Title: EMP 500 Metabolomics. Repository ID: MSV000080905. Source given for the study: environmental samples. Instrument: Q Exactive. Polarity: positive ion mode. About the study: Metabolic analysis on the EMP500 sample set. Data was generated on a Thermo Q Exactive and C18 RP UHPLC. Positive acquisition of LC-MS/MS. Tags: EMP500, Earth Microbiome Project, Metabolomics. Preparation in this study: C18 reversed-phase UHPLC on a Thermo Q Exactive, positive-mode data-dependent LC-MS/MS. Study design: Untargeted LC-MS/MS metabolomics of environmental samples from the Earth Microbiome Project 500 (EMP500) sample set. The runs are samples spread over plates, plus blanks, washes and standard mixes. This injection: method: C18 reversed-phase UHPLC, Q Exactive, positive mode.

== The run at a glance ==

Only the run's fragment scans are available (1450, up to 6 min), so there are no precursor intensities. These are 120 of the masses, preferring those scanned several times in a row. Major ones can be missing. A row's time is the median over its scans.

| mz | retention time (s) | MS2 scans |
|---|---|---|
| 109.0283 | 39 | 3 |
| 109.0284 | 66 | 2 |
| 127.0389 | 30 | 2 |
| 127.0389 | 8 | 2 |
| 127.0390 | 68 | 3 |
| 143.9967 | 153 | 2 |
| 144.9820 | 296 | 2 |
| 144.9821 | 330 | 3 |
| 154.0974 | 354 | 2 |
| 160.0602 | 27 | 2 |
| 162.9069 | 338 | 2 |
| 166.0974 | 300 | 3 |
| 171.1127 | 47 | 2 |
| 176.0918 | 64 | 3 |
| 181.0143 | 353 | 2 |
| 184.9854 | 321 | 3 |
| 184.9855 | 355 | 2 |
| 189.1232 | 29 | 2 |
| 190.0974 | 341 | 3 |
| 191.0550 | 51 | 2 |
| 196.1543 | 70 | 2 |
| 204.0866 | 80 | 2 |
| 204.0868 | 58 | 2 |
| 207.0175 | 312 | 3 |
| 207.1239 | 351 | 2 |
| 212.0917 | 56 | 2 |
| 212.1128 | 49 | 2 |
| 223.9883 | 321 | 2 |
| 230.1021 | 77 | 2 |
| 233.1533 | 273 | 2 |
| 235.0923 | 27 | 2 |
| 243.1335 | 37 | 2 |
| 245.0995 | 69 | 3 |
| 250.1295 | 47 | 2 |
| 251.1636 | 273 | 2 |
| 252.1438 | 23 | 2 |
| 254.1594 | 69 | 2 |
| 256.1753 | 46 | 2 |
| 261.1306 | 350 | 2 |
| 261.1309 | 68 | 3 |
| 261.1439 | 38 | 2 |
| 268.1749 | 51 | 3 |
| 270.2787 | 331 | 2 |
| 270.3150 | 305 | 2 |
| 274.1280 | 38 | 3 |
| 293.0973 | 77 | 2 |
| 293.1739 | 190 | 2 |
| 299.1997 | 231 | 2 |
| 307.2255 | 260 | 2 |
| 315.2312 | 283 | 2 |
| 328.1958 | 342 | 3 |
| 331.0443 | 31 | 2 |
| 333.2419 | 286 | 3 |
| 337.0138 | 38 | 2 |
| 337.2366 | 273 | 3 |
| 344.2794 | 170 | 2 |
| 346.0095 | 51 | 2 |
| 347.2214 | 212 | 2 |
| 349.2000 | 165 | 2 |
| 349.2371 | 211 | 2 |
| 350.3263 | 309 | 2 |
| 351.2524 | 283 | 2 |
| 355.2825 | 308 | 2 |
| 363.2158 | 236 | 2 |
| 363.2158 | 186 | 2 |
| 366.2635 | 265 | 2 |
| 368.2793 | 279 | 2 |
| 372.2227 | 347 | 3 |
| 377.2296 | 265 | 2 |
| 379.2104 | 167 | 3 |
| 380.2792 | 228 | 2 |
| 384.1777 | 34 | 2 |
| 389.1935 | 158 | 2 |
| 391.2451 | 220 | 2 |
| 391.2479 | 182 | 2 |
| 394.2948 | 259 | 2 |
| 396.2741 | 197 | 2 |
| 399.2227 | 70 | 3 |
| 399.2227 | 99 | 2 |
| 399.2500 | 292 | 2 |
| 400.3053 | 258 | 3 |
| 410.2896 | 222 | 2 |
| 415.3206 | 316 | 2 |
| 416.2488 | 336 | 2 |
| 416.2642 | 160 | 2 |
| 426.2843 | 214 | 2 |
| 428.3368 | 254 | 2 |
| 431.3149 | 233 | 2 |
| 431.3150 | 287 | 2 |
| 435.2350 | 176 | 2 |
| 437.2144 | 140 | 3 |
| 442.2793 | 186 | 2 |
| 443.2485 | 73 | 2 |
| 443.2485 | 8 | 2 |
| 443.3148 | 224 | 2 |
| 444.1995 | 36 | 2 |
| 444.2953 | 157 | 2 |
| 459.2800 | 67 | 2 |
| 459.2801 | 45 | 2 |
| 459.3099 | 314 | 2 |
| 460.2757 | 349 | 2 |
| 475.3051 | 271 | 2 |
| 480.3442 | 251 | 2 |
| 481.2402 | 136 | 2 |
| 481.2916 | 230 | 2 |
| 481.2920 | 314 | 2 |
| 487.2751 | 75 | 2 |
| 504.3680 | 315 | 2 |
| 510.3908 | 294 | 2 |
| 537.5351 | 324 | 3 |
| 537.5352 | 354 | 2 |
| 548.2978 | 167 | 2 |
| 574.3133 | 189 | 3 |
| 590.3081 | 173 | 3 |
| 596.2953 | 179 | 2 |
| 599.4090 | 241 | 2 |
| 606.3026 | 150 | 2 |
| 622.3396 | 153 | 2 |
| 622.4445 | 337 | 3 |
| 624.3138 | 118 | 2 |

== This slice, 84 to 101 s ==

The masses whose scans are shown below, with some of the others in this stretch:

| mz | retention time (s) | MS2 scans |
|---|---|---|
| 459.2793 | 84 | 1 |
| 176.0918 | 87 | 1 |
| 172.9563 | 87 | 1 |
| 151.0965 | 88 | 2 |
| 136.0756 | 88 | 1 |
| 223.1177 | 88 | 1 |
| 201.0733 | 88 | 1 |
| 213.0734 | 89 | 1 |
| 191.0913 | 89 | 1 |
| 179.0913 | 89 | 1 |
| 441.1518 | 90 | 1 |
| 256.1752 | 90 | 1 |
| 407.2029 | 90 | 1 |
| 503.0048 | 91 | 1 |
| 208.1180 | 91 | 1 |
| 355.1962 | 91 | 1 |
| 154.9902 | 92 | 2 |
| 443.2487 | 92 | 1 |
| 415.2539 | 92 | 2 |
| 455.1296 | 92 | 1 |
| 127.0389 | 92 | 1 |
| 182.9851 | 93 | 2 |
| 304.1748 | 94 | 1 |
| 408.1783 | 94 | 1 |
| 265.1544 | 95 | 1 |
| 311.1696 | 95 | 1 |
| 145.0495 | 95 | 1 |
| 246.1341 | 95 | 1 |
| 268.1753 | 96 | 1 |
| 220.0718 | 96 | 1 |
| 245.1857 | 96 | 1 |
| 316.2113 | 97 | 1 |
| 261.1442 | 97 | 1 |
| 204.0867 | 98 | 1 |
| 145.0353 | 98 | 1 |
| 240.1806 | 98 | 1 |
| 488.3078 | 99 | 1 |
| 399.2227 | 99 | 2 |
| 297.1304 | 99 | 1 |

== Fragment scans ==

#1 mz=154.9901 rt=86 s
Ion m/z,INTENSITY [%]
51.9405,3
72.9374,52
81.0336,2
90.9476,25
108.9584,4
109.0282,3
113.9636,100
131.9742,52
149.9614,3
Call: Likely inorganic or metal-containing ion.

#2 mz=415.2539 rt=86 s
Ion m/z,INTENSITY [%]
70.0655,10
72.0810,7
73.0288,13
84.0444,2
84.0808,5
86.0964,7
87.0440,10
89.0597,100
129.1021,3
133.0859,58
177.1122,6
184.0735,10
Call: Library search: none. Ranked ion formulas (unconfirmed): C19H35N4O6+, score 0.17. Low-mass fragments fit 133.0859 C6H13O3+, 89.0597 C4H9O2+, 87.0440 C4H7O2+, 86.0964 C5H12N+, 84.0808 C5H10N+, 73.0288 C3H5O2+, 72.0810 C4H10N+, 70.0655 C4H8N+. Possible markers: 133.0859 (polyethylene glycol unit), 89.0597 (polyethylene glycol unit).

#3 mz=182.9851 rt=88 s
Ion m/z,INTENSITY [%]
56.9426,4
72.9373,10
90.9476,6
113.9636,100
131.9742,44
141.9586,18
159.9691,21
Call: Likely inorganic or metal-containing ion.

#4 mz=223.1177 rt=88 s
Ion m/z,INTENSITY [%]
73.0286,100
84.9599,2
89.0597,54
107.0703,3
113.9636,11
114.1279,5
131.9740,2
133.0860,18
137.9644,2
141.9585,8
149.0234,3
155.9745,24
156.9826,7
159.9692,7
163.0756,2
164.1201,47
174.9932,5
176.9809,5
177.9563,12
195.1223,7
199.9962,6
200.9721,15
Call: [M+H]+ of C9H18O6; a weak lead is 2-[2-[2-(2-hydroxyethoxy)ethoxy]ethoxy]ethyl formate, O=COCCOCCOCCOCCO or something close to it. Likely class: Carboxylic acids and derivatives.
Possible structures for C9H18O6 [M+H]+ (probability): 2-[2-[2-(2-hydroxyethoxy)ethoxy]ethoxy]ethyl formate, O=COCCOCCOCCOCCO (36%); not listed (64%)
Peak assignments: m/z 195.1223 C8H19O5+ (CO lost); m/z 133.0860 C6H13O3+ (C3H6O3 lost); m/z 89.0597 C4H9O2+; m/z 73.0286 C3H5O2+

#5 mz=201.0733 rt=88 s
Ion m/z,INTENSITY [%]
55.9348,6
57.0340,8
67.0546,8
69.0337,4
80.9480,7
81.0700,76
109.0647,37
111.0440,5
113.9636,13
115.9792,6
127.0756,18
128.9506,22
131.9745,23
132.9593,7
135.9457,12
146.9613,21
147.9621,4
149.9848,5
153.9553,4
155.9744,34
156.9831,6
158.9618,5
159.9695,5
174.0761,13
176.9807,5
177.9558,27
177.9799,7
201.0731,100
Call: Likely inorganic or metal-containing ion. This scan alone may not settle the call.

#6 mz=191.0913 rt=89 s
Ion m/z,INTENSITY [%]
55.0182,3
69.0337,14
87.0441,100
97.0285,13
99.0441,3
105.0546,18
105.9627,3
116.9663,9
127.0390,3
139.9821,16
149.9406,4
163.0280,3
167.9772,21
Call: Ion C8H15O5+, likely [M+H]+ of C8H14O5; structure open.
Possible structures for C8H14O5 [M+H]+ (probability): CC(O)CC(=O)OC(C)CC(=O)O (26%); not listed (74%)
Peak assignments: m/z 105.0546 C4H9O3+ (C4H6O2 lost); m/z 97.0285 C5H5O2+; m/z 87.0441 C4H7O2+; m/z 69.0337 C4H5O+

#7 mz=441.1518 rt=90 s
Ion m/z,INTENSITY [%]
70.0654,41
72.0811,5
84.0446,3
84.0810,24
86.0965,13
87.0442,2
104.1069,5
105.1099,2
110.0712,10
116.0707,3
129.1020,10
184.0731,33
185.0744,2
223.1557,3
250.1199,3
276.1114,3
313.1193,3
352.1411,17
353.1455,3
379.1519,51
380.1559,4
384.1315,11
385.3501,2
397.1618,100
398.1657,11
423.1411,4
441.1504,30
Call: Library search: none. Ranked ion formulas (unconfirmed): C20H21N6O6+, score 0.30. Losses from the precursor: CO2 to 397.1618. Low-mass fragments fit 110.0712 C5H8N3+, 86.0965 C5H12N+, 84.0810 C5H10N+, 72.0811 C4H10N+, 70.0654 C4H8N+. Possible markers: 84.0810 (lysine or pipecolate immonium), 70.0654 (proline immonium).

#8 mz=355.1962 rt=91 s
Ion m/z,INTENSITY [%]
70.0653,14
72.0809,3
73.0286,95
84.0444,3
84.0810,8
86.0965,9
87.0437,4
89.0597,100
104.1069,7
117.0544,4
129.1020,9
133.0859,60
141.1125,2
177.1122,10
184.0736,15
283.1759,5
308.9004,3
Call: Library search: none. Formula: undetermined. Low-mass fragments fit 133.0859 C6H13O3+, 104.1069 C5H14NO+, 89.0597 C4H9O2+, 86.0965 C5H12N+, 84.0810 C5H10N+, 73.0286 C3H5O2+, 70.0653 C4H8N+. Possible markers: 133.0859 (polyethylene glycol unit), 89.0597 (polyethylene glycol unit).

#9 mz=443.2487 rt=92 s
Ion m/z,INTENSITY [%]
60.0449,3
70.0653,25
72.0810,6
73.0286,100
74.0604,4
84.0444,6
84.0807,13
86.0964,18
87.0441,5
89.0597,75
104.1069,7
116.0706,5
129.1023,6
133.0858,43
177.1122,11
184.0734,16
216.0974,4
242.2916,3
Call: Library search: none. Ranked ion formulas (unconfirmed): C20H35N4O7+, score 0.20. Low-mass fragments fit 133.0858 C6H13O3+, 129.1023 C6H13N2O+, 116.0706 C5H10NO2+, 104.1069 C5H14NO+, 89.0597 C4H9O2+, 87.0441 C4H7O2+, 86.0964 C5H12N+, 84.0807 C5H10N+, 84.0444 C4H6NO+, 73.0286 C3H5O2+, 72.0810 C4H10N+, 70.0653 C4H8N+. Possible markers: 133.0858 (polyethylene glycol unit), 89.0597 (polyethylene glycol unit), 70.0653 (proline immonium).

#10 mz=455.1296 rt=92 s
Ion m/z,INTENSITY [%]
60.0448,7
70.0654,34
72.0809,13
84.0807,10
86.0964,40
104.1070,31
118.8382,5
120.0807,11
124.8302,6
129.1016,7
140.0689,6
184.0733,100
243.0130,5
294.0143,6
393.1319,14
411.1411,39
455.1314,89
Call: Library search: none. Formula: undetermined. Losses from the precursor: CO2 to 411.1411. Low-mass fragments fit 120.0807 C8H10N+, 104.1070 C5H14NO+, 86.0964 C5H12N+, 84.0807 C5H10N+, 72.0809 C4H10N+, 70.0654 C4H8N+, 60.0448 C2H6NO+. Possible markers: 104.1070 (choline), 70.0654 (proline immonium).

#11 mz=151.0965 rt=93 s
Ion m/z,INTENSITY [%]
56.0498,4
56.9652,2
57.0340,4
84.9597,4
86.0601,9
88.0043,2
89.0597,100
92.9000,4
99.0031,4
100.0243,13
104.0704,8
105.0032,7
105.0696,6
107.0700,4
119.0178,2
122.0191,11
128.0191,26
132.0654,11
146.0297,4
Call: Likely Triethylene glycol, OCCOCCOCCO (C6H14O4, [M+H]+).
Possible structures for C6H14O4 [M+H]+ (probability): Triethylene glycol, OCCOCCOCCO (80%); not listed (20%)
Peak assignments: m/z 107.0700 C4H11O3+ (C2H4O lost); m/z 89.0597 C4H9O2+ (piece *CCOCCO); m/z 57.0340 C3H5O+

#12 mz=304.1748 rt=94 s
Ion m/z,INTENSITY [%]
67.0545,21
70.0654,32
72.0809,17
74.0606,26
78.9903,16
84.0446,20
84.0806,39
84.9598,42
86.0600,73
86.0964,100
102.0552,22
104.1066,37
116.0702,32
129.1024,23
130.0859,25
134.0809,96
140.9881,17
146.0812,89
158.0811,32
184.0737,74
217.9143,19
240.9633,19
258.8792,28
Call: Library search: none. Ranked ion formulas (unconfirmed): C14H26NO6+, score 0.72. Under C14H26NO6+: fragment formulas: 158.0811 C7H12NO3+, 146.0812 C6H12NO3+, 134.0809 C5H12NO3+, 130.0859 C6H12NO2+, 116.0702 C5H10NO2+, 104.1066 C5H14NO+, 102.0552 C4H8NO2+, 86.0964 C5H12N+, 86.0600 C4H8NO+, 84.0806 C5H10N+, 84.0446 C4H6NO+, 74.0606 C3H8NO+, 72.0809 C4H10N+, 70.0654 C4H8N+, 67.0545 C5H7+.

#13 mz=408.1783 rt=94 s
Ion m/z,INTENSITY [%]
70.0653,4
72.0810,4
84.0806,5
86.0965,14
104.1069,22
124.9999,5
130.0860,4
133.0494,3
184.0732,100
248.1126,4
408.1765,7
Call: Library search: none. Formula: undetermined. Low-mass fragments fit 104.1069 C5H14NO+, 86.0965 C5H12N+. Possible markers: 104.1069 (choline).

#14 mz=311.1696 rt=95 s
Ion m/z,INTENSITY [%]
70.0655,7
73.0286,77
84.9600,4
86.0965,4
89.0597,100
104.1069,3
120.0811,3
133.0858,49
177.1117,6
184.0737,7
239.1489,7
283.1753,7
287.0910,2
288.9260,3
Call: Likely O=COCCOCCOCCOCCOCCOCCO (C13H26O8, [M+H]+). Likely class: Carboxylic acids and derivatives.
Possible structures for C13H26O8 [M+H]+ (probability): O=COCCOCCOCCOCCOCCOCCO (71%); O=C(O)CCOCCOCCOCCOCCOCCO (3%); not listed (26%)
Peak assignments: m/z 283.1753 C12H27O7+ (CO lost); m/z 239.1489 C10H23O6+ (C3H4O2 lost); m/z 177.1117 C8H17O4+ (piece *CCOCCOCCOCCO); m/z 133.0858 C6H13O3+ (piece *CCOCCOCCO); m/z 89.0597 C4H9O2+ (piece *CCOCCO); m/z 73.0286 C3H5O2+

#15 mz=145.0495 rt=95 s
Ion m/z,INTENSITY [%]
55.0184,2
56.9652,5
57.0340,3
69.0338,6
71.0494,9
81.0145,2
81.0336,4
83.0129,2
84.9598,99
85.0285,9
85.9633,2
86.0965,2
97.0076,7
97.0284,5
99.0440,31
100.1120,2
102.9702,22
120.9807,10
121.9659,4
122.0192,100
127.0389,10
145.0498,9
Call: Best ion formula, uncertain: C6H9O4+. Some main peaks are unassigned, so the spectrum may be mixed.

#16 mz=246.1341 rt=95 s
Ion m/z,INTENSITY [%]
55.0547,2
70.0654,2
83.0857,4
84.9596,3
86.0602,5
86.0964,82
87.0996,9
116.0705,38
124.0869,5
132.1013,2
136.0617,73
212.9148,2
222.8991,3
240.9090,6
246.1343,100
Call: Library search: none. Formula: undetermined. Low-mass fragments fit 136.0617 C5H6N5+, 124.0869 C6H10N3+, 116.0705 C5H10NO2+, 86.0964 C5H12N+, 86.0602 C4H8NO+, 83.0857 C6H11+. Possible markers: 136.0617 (protonated adenine).

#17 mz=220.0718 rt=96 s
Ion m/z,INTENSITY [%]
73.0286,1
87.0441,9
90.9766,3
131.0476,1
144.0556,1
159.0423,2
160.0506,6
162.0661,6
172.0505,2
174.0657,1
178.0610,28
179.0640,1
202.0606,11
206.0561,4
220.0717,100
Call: Ion C10H10N3O3+, likely [M+H]+ of C10H9N3O3; structure open.
Peak assignments: m/z 220.0717 C10H10N3O3+ precursor; m/z 206.0561 C9H8N3O3+ (CH2 lost); m/z 202.0606 C10H8N3O2+ (H2O lost); m/z 178.0610 C8H8N3O2+ (C2H2O lost); m/z 174.0657 C9H8N3O+ (CH2O2 lost); m/z 172.0505 C9H6N3O+ (CH4O2 lost); m/z 162.0661 C8H8N3O+ (C2H2O2 lost); m/z 160.0506 C8H6N3O+ (C2H4O2 lost); m/z 144.0556 C8H6N3+ (C2H4O3 lost); m/z 87.0441 C4H7O2+; m/z 73.0286 C3H5O2+

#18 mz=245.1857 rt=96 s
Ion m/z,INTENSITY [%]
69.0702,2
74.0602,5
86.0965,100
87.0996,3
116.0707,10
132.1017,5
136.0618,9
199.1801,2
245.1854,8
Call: Ion C12H25N2O3+, likely [M+H]+ of C12H24N2O3; structure open. Likely class: Carboxylic acids and derivatives.
Possible structures for C12H24N2O3 [M+H]+ (probability): Isoleucylisoleucine, CCC(C)C(N)C(=O)NC(C(=O)O)C(C)CC (6%); Leucylleucine, CC(C)CC(N)C(=O)NC(CC(C)C)C(=O)O (5%); H-Leu-Ile-OH, CCC(C)C(NC(=O)C(N)CC(C)C)C(=O)O (5%); H-Ile-Leu-OH, CCC(C)C(N)C(=O)NC(CC(C)C)C(=O)O (4%); not listed (80%)
Peak assignments: m/z 245.1854 C12H25N2O3+ precursor; m/z 132.1017 C6H14NO2+; m/z 116.0707 C5H10NO2+; m/z 86.0965 C5H12N+; m/z 74.0602 C3H8NO+

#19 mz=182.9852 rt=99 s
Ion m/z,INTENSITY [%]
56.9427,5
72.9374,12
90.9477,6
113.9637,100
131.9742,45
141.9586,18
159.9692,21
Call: Likely inorganic or metal-containing ion.

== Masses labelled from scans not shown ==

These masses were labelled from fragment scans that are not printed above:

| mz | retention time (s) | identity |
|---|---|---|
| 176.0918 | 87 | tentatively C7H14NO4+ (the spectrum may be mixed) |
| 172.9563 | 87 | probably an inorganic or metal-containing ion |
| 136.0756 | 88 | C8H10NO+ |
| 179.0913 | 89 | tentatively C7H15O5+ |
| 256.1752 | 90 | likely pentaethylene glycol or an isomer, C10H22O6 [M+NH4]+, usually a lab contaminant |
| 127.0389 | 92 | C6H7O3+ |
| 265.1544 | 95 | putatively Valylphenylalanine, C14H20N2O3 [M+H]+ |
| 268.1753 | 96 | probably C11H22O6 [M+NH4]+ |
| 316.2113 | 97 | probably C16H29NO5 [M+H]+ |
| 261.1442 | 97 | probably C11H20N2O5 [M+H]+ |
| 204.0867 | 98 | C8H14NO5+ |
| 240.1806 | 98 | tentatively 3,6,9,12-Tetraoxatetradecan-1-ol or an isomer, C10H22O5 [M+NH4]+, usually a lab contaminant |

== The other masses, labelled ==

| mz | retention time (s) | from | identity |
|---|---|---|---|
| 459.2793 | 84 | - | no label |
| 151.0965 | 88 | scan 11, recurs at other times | likely Triethylene glycol, C6H14O4 [M+H]+, usually a lab contaminant (perhaps background, or a peak's tail) |
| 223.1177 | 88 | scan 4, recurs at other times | tentatively 2-[2-[2-(2-hydroxyethoxy)ethoxy]ethoxy]ethyl formate or an isomer, C9H18O6 [M+H]+, usually a lab contaminant (perhaps background, or a peak's tail) |
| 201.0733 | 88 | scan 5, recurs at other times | probably an inorganic or metal-containing ion (perhaps background, or a peak's tail) |
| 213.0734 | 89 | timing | probably [M+Na]+ of the molecule that gives 191.0913 (C8H14O5) |
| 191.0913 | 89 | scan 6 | probably C8H14O5 [M+H]+ |
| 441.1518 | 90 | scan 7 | no label |
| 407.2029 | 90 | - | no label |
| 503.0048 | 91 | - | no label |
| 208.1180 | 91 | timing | probably [M+NH4]+ of the molecule that gives 191.0913 (C8H14O5) |
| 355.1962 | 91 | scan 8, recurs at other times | no label (perhaps background, or a peak's tail) |
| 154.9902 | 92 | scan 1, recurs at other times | probably an inorganic or metal-containing ion (perhaps background, or a peak's tail) |
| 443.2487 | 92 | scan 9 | no label |
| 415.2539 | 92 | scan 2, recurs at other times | no label (perhaps background, or a peak's tail) |
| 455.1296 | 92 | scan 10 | no label |
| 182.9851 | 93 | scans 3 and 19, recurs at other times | probably an inorganic or metal-containing ion (perhaps background, or a peak's tail) |
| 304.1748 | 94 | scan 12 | no label |
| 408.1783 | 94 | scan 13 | no label |
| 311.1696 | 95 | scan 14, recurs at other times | likely O=COCCOCCOCCOCCOCCOCCO, C13H26O8 [M+H]+, usually a lab contaminant (perhaps background, or a peak's tail) |
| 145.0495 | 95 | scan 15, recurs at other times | tentatively C6H9O4+ (the spectrum may be mixed) (perhaps background, or a peak's tail) |
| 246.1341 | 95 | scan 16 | no label |
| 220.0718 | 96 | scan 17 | probably C10H9N3O3 [M+H]+ |
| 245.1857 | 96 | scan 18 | probably C12H24N2O3 [M+H]+ |
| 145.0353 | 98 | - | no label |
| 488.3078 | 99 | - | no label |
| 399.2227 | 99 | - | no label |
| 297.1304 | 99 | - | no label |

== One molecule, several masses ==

- At 89 s, 3 masses probably come from one molecule, C8H14O5: 191.0913 [M+H]+, 213.0734 [M+Na]+ and 208.1180 [M+NH4]+.